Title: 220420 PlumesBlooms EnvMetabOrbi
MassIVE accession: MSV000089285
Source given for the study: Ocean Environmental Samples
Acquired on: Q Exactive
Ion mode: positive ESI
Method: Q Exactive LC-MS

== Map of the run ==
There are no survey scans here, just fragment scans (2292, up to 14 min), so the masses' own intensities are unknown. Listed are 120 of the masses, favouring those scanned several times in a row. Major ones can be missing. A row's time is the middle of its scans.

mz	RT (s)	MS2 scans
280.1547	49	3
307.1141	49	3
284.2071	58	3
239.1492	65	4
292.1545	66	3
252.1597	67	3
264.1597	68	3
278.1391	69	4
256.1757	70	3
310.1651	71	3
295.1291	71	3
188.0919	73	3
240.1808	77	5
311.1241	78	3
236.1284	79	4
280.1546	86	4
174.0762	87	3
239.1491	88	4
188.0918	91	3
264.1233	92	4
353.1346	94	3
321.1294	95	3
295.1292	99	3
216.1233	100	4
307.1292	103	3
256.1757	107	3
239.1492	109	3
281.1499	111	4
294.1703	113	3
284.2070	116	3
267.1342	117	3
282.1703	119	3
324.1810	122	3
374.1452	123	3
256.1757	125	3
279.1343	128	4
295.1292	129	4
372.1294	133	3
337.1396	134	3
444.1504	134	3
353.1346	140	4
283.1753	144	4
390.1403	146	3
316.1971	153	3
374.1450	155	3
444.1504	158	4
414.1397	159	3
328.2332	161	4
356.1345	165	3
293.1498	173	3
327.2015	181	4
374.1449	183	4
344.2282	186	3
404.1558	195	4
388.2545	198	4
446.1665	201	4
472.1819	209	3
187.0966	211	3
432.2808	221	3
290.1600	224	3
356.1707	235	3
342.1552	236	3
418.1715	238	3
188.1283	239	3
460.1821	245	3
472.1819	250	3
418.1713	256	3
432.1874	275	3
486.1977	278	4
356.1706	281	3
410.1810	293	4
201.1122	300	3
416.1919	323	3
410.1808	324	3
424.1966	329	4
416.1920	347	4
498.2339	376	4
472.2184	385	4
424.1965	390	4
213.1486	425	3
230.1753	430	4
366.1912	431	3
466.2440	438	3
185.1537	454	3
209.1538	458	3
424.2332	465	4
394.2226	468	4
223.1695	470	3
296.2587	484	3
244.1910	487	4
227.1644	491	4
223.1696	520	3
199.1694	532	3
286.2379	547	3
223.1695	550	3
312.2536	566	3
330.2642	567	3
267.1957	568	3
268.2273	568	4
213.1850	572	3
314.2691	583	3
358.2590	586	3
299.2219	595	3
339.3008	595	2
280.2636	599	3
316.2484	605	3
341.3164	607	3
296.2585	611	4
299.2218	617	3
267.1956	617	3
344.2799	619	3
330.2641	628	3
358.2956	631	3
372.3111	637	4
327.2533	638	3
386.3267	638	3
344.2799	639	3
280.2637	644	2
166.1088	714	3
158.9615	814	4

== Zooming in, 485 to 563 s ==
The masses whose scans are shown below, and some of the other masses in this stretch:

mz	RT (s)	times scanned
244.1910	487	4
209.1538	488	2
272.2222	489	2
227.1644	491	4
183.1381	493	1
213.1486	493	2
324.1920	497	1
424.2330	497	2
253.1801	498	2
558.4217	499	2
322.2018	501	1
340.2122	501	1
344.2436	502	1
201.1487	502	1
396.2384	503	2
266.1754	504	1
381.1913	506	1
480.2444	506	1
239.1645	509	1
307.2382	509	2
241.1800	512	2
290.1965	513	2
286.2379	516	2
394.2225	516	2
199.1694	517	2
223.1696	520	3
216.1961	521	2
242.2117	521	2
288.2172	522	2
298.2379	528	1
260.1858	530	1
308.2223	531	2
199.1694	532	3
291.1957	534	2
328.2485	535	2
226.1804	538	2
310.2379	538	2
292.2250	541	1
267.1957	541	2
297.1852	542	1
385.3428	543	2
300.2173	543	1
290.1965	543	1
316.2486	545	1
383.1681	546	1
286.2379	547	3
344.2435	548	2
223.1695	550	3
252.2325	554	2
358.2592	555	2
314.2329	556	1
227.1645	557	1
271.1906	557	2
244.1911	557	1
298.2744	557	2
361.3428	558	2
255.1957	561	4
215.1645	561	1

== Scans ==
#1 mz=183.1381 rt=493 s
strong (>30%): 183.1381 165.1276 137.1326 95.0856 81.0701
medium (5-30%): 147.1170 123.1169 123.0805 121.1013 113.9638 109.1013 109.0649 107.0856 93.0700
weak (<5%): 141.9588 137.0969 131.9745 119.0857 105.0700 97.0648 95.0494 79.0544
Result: The ion is C11H19O2+. (p = 1.00).
Peak formulas, by exact mass:
m/z 81.0701 C6H9+
m/z 93.0700 C7H9+
m/z 95.0856 C7H11+
m/z 107.0856 C8H11+
m/z 109.0649 C7H9O+
m/z 109.1013 C8H13+
m/z 121.1013 C9H13+
m/z 123.0805 C8H11O+
m/z 123.1169 C9H15+
m/z 137.1326 C10H17+
m/z 147.1170 C11H15+
m/z 165.1276 C11H17O+
m/z 183.1381 precursor

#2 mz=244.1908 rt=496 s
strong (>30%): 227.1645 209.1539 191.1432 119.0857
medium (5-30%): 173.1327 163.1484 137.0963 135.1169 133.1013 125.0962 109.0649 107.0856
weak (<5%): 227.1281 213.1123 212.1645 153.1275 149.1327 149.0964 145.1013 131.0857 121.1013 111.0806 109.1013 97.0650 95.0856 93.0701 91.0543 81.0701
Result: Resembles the [M+NH4]+ spectrum of 3-(5,6-dihydroxyheptyl)-4-methyl-2H-furan-5-one (CC1=C(CCCCC(O)C(C)O)COC1=O, m/z 246.1700); the precursor differs by +CH2 -O. Likely C13H22O3, observed as [M+NH4]+. Treat the relationship as a lead only.
Peak formulas, by exact mass:
m/z 81.0701 C6H9+
m/z 91.0543 C7H7+
m/z 93.0701 C7H9+
m/z 95.0856 C7H11+
m/z 97.0650 C6H9O+
m/z 107.0856 C8H11+
m/z 109.0649 C7H9O+
m/z 109.1013 C8H13+
m/z 111.0806 C7H11O+
m/z 119.0857 C9H11+
m/z 121.1013 C9H13+
m/z 131.0857 C10H11+
m/z 133.1013 C10H13+
m/z 135.1169 C10H15+
m/z 149.0964 C10H13O+
m/z 149.1327 C11H17+
m/z 163.1484 C12H19+
m/z 173.1327 C13H17+
m/z 191.1432 C13H19O+
m/z 209.1539 C13H21O2+
m/z 227.1645 C13H23O3+

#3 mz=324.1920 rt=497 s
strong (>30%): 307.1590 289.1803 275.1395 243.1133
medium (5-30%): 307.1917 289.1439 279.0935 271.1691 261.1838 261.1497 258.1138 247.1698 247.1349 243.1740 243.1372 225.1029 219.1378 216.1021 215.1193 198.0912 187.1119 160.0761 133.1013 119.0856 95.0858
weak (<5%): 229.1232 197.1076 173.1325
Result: C16H26N3O4+; most likely C16H22N2O4 as [M+NH4]+. No structure assigned. (p = 0.98).
Peak formulas, by exact mass:
m/z 95.0858 C7H11+
m/z 119.0856 C9H11+
m/z 133.1013 C10H13+
m/z 160.0761 C10H10NO+
m/z 173.1325 C13H17+
m/z 187.1119 C13H15O+
m/z 197.1076 C13H13N2+
m/z 198.0912 C13H12NO+
m/z 216.1021 C13H14NO2+
m/z 219.1378 C14H19O2+
m/z 225.1029 C14H13N2O+
m/z 229.1232 C15H17O2+
m/z 243.1133 C14H15N2O2+
m/z 261.1838 C15H23N3O+•
m/z 271.1691 C16H21N3O+•
m/z 275.1395 C15H19N2O3+

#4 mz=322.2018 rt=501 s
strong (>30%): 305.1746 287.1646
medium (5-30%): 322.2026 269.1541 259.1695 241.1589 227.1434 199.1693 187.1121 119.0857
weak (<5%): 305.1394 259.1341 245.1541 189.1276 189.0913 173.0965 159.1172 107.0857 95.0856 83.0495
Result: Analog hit: Psilostachyin B | C=C1C(=O)OC2C1CCC(C)=C1CCC(=O)OC12C | [M+NH4]+ | delta +42.0470 | +C3H6. Ion C18H28NO4+, neutral C18H24O4. Treat the relationship as a lead only.
Peak formulas, by exact mass:
m/z 107.0857 C8H11+
m/z 119.0857 C9H11+
m/z 159.1172 C12H15+
m/z 187.1121 C13H15O+
m/z 189.0913 C12H13O2+
m/z 189.1276 C13H17O+
m/z 227.1434 C16H19O+
m/z 241.1589 C17H21O+
m/z 245.1541 C16H21O2+
m/z 259.1695 C17H23O2+
m/z 269.1541 C18H21O2+
m/z 287.1646 C18H23O3+
m/z 305.1746 C18H25O4+
m/z 322.2026 precursor

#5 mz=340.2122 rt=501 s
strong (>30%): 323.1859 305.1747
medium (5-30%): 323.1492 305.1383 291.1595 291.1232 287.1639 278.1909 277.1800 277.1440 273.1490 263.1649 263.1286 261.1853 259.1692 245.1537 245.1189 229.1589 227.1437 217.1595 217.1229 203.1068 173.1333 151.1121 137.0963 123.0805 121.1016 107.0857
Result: C18H30NO5+; most likely C18H26O5 as [M+NH4]+. No structure assigned. (p = 0.98).
Peak formulas, by exact mass:
m/z 107.0857 C8H11+
m/z 121.1016 C9H13+
m/z 123.0805 C8H11O+
m/z 137.0963 C9H13O+
m/z 151.1121 C10H15O+
m/z 173.1333 C13H17+
m/z 217.1595 C15H21O+
m/z 227.1437 C16H19O+
m/z 229.1589 C16H21O+
m/z 245.1537 C16H21O2+
m/z 259.1692 C17H23O2+
m/z 261.1853 C17H25O2+
m/z 263.1286 C15H19O4+
m/z 263.1649 C16H23O3+
m/z 273.1490 C17H21O3+
m/z 277.1440 C16H21O4+
m/z 277.1800 C17H25O3+
m/z 287.1639 C18H23O3+
m/z 291.1595 C17H23O4+
m/z 305.1747 C18H25O4+
m/z 323.1859 C18H27O5+

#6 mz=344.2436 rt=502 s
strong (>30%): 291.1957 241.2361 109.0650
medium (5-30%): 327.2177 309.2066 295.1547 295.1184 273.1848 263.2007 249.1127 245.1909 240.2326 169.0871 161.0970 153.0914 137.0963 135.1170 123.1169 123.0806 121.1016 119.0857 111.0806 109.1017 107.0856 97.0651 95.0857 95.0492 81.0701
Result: The ion is C18H34NO5+. (p = 1.00).
Peak formulas, by exact mass:
m/z 81.0701 C6H9+
m/z 95.0492 C6H7O+
m/z 95.0857 C7H11+
m/z 97.0651 C6H9O+
m/z 107.0856 C8H11+
m/z 109.0650 C7H9O+
m/z 109.1017 C8H13+
m/z 111.0806 C7H11O+
m/z 119.0857 C9H11+
m/z 121.1016 C9H13+
m/z 123.0806 C8H11O+
m/z 123.1169 C9H15+
m/z 135.1170 C10H15+
m/z 137.0963 C9H13O+
m/z 153.0914 C9H13O2+
m/z 161.0970 C11H13O+
m/z 169.0871 C9H13O3+
m/z 240.2326 C15H30NO+
m/z 245.1909 C17H25O+
m/z 263.2007 C17H27O2+
m/z 273.1848 C18H25O2+
m/z 291.1957 C18H27O3+
m/z 309.2066 C18H29O4+
m/z 327.2177 C18H31O5+

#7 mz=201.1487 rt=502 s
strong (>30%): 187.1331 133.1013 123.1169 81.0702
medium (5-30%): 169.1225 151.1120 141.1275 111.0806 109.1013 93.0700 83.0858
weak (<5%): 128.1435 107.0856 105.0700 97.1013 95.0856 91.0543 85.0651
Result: C11H21O3+; most likely C11H20O3 as [M+H]+. No structure assigned. (p = 0.99). Likely class: Fatty Acyls.
Structure candidates for C11H20O3 [M+H]+, most likely first:
Methyl 9-oxodecanoate, COC(=O)CCCCCCCC(C)=O 0.43
methyl (2S,4S,6R)-2,4,6-trimethyl-7-oxoheptanoate, COC(=O)C(C)CC(C)CC(C)C=O 0.05
something else 0.52
Peak formulas, by exact mass:
m/z 81.0702 C6H9+
m/z 83.0858 C6H11+
m/z 93.0700 C7H9+
m/z 105.0700 C8H9+
m/z 107.0856 C8H11+
m/z 109.1013 C8H13+
m/z 111.0806 C7H11O+
m/z 123.1169 C9H15+
m/z 133.1013 C10H13+
m/z 141.1275 C9H17O+
m/z 151.1120 C10H15O+
m/z 169.1225 C10H17O2+
m/z 187.1331 C10H19O3+

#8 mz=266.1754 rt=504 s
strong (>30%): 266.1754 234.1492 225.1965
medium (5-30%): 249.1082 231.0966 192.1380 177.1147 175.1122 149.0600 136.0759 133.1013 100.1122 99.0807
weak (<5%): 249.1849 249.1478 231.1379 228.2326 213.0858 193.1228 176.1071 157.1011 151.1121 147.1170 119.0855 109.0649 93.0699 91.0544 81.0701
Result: The ion is C15H24NO3+. (p = 1.00).
Peak formulas, by exact mass:
m/z 93.0699 C7H9+
m/z 99.0807 C6H11O+
m/z 100.1122 C6H14N+
m/z 119.0855 C9H11+
m/z 133.1013 C10H13+
m/z 136.0759 C8H10NO+
m/z 147.1170 C11H15+
m/z 149.0600 C9H9O2+
m/z 151.1121 C10H15O+
m/z 175.1122 C12H15O+
m/z 176.1071 C11H14NO+
m/z 192.1380 C12H18NO+
m/z 193.1228 C12H17O2+
m/z 234.1492 C14H20NO2+
m/z 266.1754 precursor

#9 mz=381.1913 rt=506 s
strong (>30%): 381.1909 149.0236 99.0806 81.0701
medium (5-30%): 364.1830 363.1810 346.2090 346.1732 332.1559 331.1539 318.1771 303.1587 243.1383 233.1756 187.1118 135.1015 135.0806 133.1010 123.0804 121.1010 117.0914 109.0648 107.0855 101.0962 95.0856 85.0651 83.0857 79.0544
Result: C20H29O7+; most likely C20H28O7 as [M+H]+. No structure assigned. (p = 0.85).
Peak formulas, by exact mass:
m/z 79.0544 C6H7+
m/z 81.0701 C6H9+
m/z 83.0857 C6H11+
m/z 85.0651 C5H9O+
m/z 95.0856 C7H11+
m/z 99.0806 C6H11O+
m/z 101.0962 C6H13O+
m/z 107.0855 C8H11+
m/z 109.0648 C7H9O+
m/z 117.0914 C6H13O2+
m/z 121.1010 C9H13+
m/z 123.0804 C8H11O+
m/z 133.1010 C10H13+
m/z 135.0806 C9H11O+
m/z 135.1015 C6H15O3+
m/z 149.0236 C8H5O3+
m/z 187.1118 C13H15O+
m/z 233.1756 C12H25O4+
m/z 243.1383 C16H19O2+
m/z 303.1587 C18H23O4+
m/z 331.1539 C19H23O5+
m/z 363.1810 C20H27O6+
m/z 381.1909 precursor

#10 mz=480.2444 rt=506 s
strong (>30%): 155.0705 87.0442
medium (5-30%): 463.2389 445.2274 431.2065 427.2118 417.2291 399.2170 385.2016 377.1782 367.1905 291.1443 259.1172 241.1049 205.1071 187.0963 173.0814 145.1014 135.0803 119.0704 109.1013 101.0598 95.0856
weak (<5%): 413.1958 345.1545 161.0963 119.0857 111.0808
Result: C21H38NO11+; most likely C21H34O11 as [M+NH4]+. No structure assigned. (p = 0.95). Likely class: Carboxylic acids and derivatives.
Structure candidates for C21H34O11 [M+NH4]+, most likely first:
COC(=O)CC(C)OC(=O)CC(C)OC(=O)CC(C)OC(=O)CC(C)OC(=O)CC(C)O (in silico) 0.18
something else 0.82
Peak formulas, by exact mass:
m/z 87.0442 C4H7O2+
m/z 95.0856 C7H11+
m/z 101.0598 C5H9O2+
m/z 109.1013 C8H13+
m/z 111.0808 C7H11O+
m/z 119.0704 C5H11O3+
m/z 119.0857 C9H11+
m/z 135.0803 C9H11O+
m/z 145.1014 C11H13+
m/z 155.0705 C8H11O3+
m/z 161.0963 C11H13O+
m/z 173.0814 C8H13O4+
m/z 187.0963 C9H15O4+
m/z 205.1071 C9H17O5+
m/z 259.1172 C12H19O6+
m/z 291.1443 C13H23O7+
m/z 345.1545 C16H25O8+

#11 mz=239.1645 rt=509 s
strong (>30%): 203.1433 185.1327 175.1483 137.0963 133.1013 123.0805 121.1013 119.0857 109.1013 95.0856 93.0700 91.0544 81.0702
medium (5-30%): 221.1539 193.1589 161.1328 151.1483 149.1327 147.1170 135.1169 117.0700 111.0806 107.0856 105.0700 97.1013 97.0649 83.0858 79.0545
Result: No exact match. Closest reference: Brassylic acid, O=C(O)CCCCCCCCCCCC(=O)O ([M+H-H2O]+ 227.1642), shifted by +12.0000 (+C). Ion formula C14H23O3+. The link is tentative.
Peak formulas, by exact mass:
m/z 79.0545 C6H7+
m/z 81.0702 C6H9+
m/z 83.0858 C6H11+
m/z 91.0544 C7H7+
m/z 93.0700 C7H9+
m/z 95.0856 C7H11+
m/z 97.0649 C6H9O+
m/z 97.1013 C7H13+
m/z 105.0700 C8H9+
m/z 107.0856 C8H11+
m/z 109.1013 C8H13+
m/z 111.0806 C7H11O+
m/z 117.0700 C9H9+
m/z 119.0857 C9H11+
m/z 121.1013 C9H13+
m/z 123.0805 C8H11O+
m/z 133.1013 C10H13+
m/z 135.1169 C10H15+
m/z 137.0963 C9H13O+
m/z 147.1170 C11H15+
m/z 149.1327 C11H17+
m/z 161.1328 C12H17+
m/z 175.1483 C13H19+
m/z 185.1327 C14H17+
m/z 193.1589 C13H21O+
m/z 203.1433 C14H19O+
m/z 221.1539 C14H21O2+

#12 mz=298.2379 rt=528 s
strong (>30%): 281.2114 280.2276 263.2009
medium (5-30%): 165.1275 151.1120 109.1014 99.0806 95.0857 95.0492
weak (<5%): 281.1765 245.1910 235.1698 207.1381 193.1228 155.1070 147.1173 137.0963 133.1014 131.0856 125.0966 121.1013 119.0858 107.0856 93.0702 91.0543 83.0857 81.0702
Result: The ion is C17H32NO3+. (p = 1.00). Likely class: Hydroxy acids and derivatives.
Peak formulas, by exact mass:
m/z 93.0702 C7H9+
m/z 95.0492 C6H7O+
m/z 95.0857 C7H11+
m/z 99.0806 C6H11O+
m/z 109.1014 C8H13+
m/z 137.0963 C9H13O+
m/z 151.1120 C10H15O+
m/z 165.1275 C11H17O+
m/z 263.2009 C17H27O2+
m/z 280.2276 C17H30NO2+
m/z 281.2114 C17H29O3+

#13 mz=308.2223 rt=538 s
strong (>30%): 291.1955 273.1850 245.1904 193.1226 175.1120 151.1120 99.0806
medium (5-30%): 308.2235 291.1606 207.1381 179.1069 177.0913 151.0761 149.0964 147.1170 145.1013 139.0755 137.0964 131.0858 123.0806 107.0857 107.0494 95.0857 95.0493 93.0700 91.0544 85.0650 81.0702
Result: The ion is C18H30NO3+. (p = 0.98).
Peak formulas, by exact mass:
m/z 81.0702 C6H9+
m/z 85.0650 C5H9O+
m/z 91.0544 C7H7+
m/z 93.0700 C7H9+
m/z 95.0493 C6H7O+
m/z 95.0857 C7H11+
m/z 99.0806 C6H11O+
m/z 107.0494 C7H7O+
m/z 107.0857 C8H11+
m/z 123.0806 C8H11O+
m/z 131.0858 C10H11+
m/z 137.0964 C9H13O+
m/z 139.0755 C8H11O2+
m/z 145.1013 C11H13+
m/z 147.1170 C11H15+
m/z 149.0964 C10H13O+
m/z 151.0761 C9H11O2+
m/z 151.1120 C10H15O+
m/z 175.1120 C12H15O+
m/z 177.0913 C11H13O2+
m/z 179.1069 C11H15O2+
m/z 193.1226 C12H17O2+
m/z 207.1381 C13H19O2+
m/z 245.1904 C17H25O+
m/z 273.1850 C18H25O2+
m/z 291.1955 C18H27O3+
m/z 308.2235 precursor

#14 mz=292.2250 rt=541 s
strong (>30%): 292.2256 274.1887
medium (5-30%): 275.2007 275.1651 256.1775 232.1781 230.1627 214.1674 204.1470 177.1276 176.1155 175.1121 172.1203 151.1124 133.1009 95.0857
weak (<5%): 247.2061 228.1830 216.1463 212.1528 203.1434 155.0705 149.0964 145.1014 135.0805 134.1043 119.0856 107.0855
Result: Small ions: 95.0857 C7H11+. No formula scored well. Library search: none.

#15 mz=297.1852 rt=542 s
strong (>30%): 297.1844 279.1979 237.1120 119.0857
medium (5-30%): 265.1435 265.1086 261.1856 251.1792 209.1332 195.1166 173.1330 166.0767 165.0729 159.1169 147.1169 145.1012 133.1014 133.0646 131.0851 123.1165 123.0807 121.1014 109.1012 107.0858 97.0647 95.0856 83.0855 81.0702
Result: The ion is C20H25O2+. (p = 0.91).
Peak formulas, by exact mass:
m/z 81.0702 C6H9+
m/z 83.0855 C6H11+
m/z 95.0856 C7H11+
m/z 97.0647 C6H9O+
m/z 107.0858 C8H11+
m/z 109.1012 C8H13+
m/z 119.0857 C9H11+
m/z 121.1014 C9H13+
m/z 123.0807 C8H11O+
m/z 123.1165 C9H15+
m/z 131.0851 C10H11+
m/z 133.0646 C9H9O+
m/z 133.1014 C10H13+
m/z 145.1012 C11H13+
m/z 147.1169 C11H15+
m/z 159.1169 C12H15+
m/z 173.1330 C13H17+
m/z 195.1166 C15H15+
m/z 209.1332 C16H17+
m/z 251.1792 C19H23+
m/z 297.1844 precursor

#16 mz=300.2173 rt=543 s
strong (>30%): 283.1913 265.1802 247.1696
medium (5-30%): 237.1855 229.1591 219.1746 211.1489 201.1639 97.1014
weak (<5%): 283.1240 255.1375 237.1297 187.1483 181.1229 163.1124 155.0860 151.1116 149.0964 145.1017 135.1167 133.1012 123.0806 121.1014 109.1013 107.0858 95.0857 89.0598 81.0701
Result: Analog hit: Isolactarorufin | CC1(C)CC2C(C1)C(C)(O)C13CC1(COC3=O)C2O | [M+NH4]+ | delta +16.0313 | +CH4. Formula C16H26O4, [M+NH4]+. Treat the relationship as a lead only.
Peak formulas, by exact mass:
m/z 81.0701 C6H9+
m/z 95.0857 C7H11+
m/z 97.1014 C7H13+
m/z 107.0858 C8H11+
m/z 109.1013 C8H13+
m/z 121.1014 C9H13+
m/z 133.1012 C10H13+
m/z 135.1167 C10H15+
m/z 145.1017 C11H13+
m/z 149.0964 C10H13O+
m/z 151.1116 C10H15O+
m/z 163.1124 C11H15O+
m/z 187.1483 C14H19+
m/z 201.1639 C15H21+
m/z 219.1746 C15H23O+
m/z 229.1591 C16H21O+
m/z 237.1855 C15H25O2+
m/z 247.1696 C16H23O2+
m/z 265.1802 C16H25O3+
m/z 283.1913 C16H27O4+

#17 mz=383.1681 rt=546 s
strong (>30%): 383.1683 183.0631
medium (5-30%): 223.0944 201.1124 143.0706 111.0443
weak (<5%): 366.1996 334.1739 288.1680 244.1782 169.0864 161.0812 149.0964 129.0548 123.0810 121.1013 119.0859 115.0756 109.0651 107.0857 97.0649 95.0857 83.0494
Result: C17H28NaO8+; most likely C17H28O8 as [M+Na]+. No structure assigned. (p = 0.98).
Peak formulas, by exact mass:
m/z 83.0494 C5H7O+
m/z 97.0649 C6H9O+
m/z 111.0443 C6H7O2+
m/z 115.0756 C6H11O2+
m/z 123.0810 C8H11O+
m/z 129.0548 C6H9O3+
m/z 143.0706 C7H11O3+
m/z 169.0864 C9H13O3+
m/z 183.0631 C7H12NaO4+
m/z 201.1124 C10H17O4+
m/z 223.0944 C10H16NaO4+
m/z 383.1683 precursor

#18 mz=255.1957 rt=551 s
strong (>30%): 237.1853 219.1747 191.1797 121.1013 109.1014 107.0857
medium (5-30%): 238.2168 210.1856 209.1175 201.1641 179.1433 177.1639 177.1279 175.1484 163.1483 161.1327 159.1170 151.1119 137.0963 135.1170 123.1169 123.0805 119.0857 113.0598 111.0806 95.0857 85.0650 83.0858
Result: The ion is C15H27O3+. (p = 1.00).
Peak formulas, by exact mass:
m/z 83.0858 C6H11+
m/z 85.0650 C5H9O+
m/z 95.0857 C7H11+
m/z 107.0857 C8H11+
m/z 109.1014 C8H13+
m/z 111.0806 C7H11O+
m/z 113.0598 C6H9O2+
m/z 119.0857 C9H11+
m/z 121.1013 C9H13+
m/z 123.0805 C8H11O+
m/z 123.1169 C9H15+
m/z 135.1170 C10H15+
m/z 137.0963 C9H13O+
m/z 151.1119 C10H15O+
m/z 159.1170 C12H15+
m/z 161.1327 C12H17+
m/z 163.1483 C12H19+
m/z 175.1484 C13H19+
m/z 177.1279 C12H17O+
m/z 177.1639 C13H21+
m/z 179.1433 C12H19O+
m/z 191.1797 C14H23+
m/z 201.1641 C15H21+
m/z 219.1747 C15H23O+
m/z 237.1853 C15H25O2+

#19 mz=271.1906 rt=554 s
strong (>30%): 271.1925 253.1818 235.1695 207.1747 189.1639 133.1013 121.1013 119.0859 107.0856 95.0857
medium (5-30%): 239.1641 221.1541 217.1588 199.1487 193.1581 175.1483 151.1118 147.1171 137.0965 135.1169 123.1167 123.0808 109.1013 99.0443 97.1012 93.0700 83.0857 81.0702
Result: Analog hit: Brassylic acid | O=C(O)CCCCCCCCCCCC(=O)O | [M+H]+ | delta +26.0157 | +C2H2. Ion C15H27O4+, neutral C15H26O4. Most simply C2H2 more (two carbons and a double bond), position undetermined. The link is tentative.
Peak formulas, by exact mass:
m/z 81.0702 C6H9+
m/z 83.0857 C6H11+
m/z 93.0700 C7H9+
m/z 95.0857 C7H11+
m/z 97.1012 C7H13+
m/z 107.0856 C8H11+
m/z 109.1013 C8H13+
m/z 119.0859 C9H11+
m/z 121.1013 C9H13+
m/z 123.0808 C8H11O+
m/z 123.1167 C9H15+
m/z 133.1013 C10H13+
m/z 135.1169 C10H15+
m/z 137.0965 C9H13O+
m/z 147.1171 C11H15+
m/z 151.1118 C10H15O+
m/z 175.1483 C13H19+
m/z 189.1639 C14H21+
m/z 199.1487 C15H19+
m/z 207.1747 C14H23O+
m/z 217.1588 C15H21O+
m/z 235.1695 C15H23O2+
m/z 271.1925 precursor

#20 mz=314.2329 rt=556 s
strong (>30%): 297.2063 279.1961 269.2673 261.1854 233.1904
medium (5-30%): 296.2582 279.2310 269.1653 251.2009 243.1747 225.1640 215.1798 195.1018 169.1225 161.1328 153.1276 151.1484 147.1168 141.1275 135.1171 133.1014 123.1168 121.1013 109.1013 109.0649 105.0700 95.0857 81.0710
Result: C17H32NO4+; most likely C17H28O4 as [M+NH4]+. No structure assigned. (p = 0.97).
Peak formulas, by exact mass:
m/z 95.0857 C7H11+
m/z 105.0700 C8H9+
m/z 109.0649 C7H9O+
m/z 109.1013 C8H13+
m/z 121.1013 C9H13+
m/z 123.1168 C9H15+
m/z 133.1014 C10H13+
m/z 135.1171 C10H15+
m/z 141.1275 C9H17O+
m/z 147.1168 C11H15+
m/z 151.1484 C11H19+
m/z 153.1276 C10H17O+
m/z 161.1328 C12H17+
m/z 169.1225 C10H17O2+
m/z 215.1798 C16H23+
m/z 225.1640 C17H21+
m/z 233.1904 C16H25O+
m/z 243.1747 C17H23O+
m/z 251.2009 C16H27O2+
m/z 261.1854 C17H25O2+
m/z 279.1961 C17H27O3+
m/z 297.2063 C17H29O4+

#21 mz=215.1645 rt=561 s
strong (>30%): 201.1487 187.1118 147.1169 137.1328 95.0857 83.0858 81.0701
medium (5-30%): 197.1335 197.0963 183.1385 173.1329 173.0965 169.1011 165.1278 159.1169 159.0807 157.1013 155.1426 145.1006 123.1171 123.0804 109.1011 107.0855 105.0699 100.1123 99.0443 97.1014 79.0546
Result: C12H23O3+; most likely C12H22O3 as [M+H]+. No structure assigned. (p = 0.95).
Peak formulas, by exact mass:
m/z 79.0546 C6H7+
m/z 81.0701 C6H9+
m/z 83.0858 C6H11+
m/z 95.0857 C7H11+
m/z 97.1014 C7H13+
m/z 99.0443 C5H7O2+
m/z 105.0699 C8H9+
m/z 107.0855 C8H11+
m/z 109.1011 C8H13+
m/z 123.1171 C9H15+
m/z 137.1328 C10H17+
m/z 145.1006 C11H13+
m/z 147.1169 C11H15+
m/z 155.1426 C10H19O+
m/z 165.1278 C11H17O+
m/z 183.1385 C11H19O2+
m/z 201.1487 C11H21O3+

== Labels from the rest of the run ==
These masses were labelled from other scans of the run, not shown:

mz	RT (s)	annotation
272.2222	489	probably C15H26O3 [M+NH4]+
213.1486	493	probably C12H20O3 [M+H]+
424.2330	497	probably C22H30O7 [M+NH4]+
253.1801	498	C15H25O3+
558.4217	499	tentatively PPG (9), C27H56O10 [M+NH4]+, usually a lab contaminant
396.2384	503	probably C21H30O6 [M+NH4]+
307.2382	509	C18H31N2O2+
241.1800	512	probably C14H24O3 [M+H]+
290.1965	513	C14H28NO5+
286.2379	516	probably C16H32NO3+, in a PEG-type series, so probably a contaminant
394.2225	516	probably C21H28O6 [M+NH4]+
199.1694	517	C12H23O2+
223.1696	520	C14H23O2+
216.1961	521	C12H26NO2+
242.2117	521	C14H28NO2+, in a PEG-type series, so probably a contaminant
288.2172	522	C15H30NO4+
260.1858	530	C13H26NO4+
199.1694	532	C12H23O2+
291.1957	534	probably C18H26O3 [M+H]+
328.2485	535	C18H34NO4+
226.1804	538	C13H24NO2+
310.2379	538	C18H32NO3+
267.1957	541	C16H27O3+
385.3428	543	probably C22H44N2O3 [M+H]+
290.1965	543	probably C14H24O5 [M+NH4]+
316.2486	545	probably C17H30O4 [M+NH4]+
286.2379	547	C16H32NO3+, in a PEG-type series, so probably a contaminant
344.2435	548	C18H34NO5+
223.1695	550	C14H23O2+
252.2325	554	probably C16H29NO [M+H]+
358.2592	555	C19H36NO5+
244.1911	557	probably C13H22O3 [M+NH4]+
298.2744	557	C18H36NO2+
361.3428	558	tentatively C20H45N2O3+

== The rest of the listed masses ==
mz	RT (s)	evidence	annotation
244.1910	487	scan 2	probably C13H22O3 [M+NH4]+
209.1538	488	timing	probably [M+H-H2O]+ of the molecule that gives 244.1910 (C13H22O3)
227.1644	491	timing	probably [M+H]+ of the molecule that gives 244.1910 (C13H22O3)
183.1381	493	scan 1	C11H19O2+
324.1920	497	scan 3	probably C16H22N2O4 [M+NH4]+
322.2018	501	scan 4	probably C18H24O4 [M+NH4]+
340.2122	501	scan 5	probably C18H26O5 [M+NH4]+
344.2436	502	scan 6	C18H34NO5+
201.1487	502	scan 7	probably C11H20O3 [M+H]+
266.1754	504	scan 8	C15H24NO3+
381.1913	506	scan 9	probably C20H28O7 [M+H]+
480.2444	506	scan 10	probably C21H34O11 [M+NH4]+
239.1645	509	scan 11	C14H23O3+
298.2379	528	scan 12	C17H32NO3+
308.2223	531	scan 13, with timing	probably [M+NH4]+ of the molecule that gives 291.1957 (C18H26O3)
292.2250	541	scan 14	unknown
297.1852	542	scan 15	C20H25O2+
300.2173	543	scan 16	probably C16H26O4 [M+NH4]+
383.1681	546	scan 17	probably C17H28O8 [M+Na]+
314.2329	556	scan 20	probably C17H28O4 [M+NH4]+
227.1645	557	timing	probably [M+H]+ of the molecule that gives 244.1911 (C13H22O3)
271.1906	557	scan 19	probably C15H26O4 [M+H]+
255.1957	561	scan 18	C15H27O3+
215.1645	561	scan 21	probably C12H22O3 [M+H]+

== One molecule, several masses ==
- At 487 s, 3 masses probably come from one molecule, C13H22O3: 244.1910 [M+NH4]+, 227.1644 [M+H]+ and 209.1538 [M+H-H2O]+.
- At 534 s, 2 masses probably come from one molecule, C18H26O3: 291.1957 [M+H]+ and 308.2223 [M+NH4]+.
- At 557 s, 2 masses probably come from one molecule, C13H22O3: 244.1911 [M+NH4]+ and 227.1645 [M+H]+.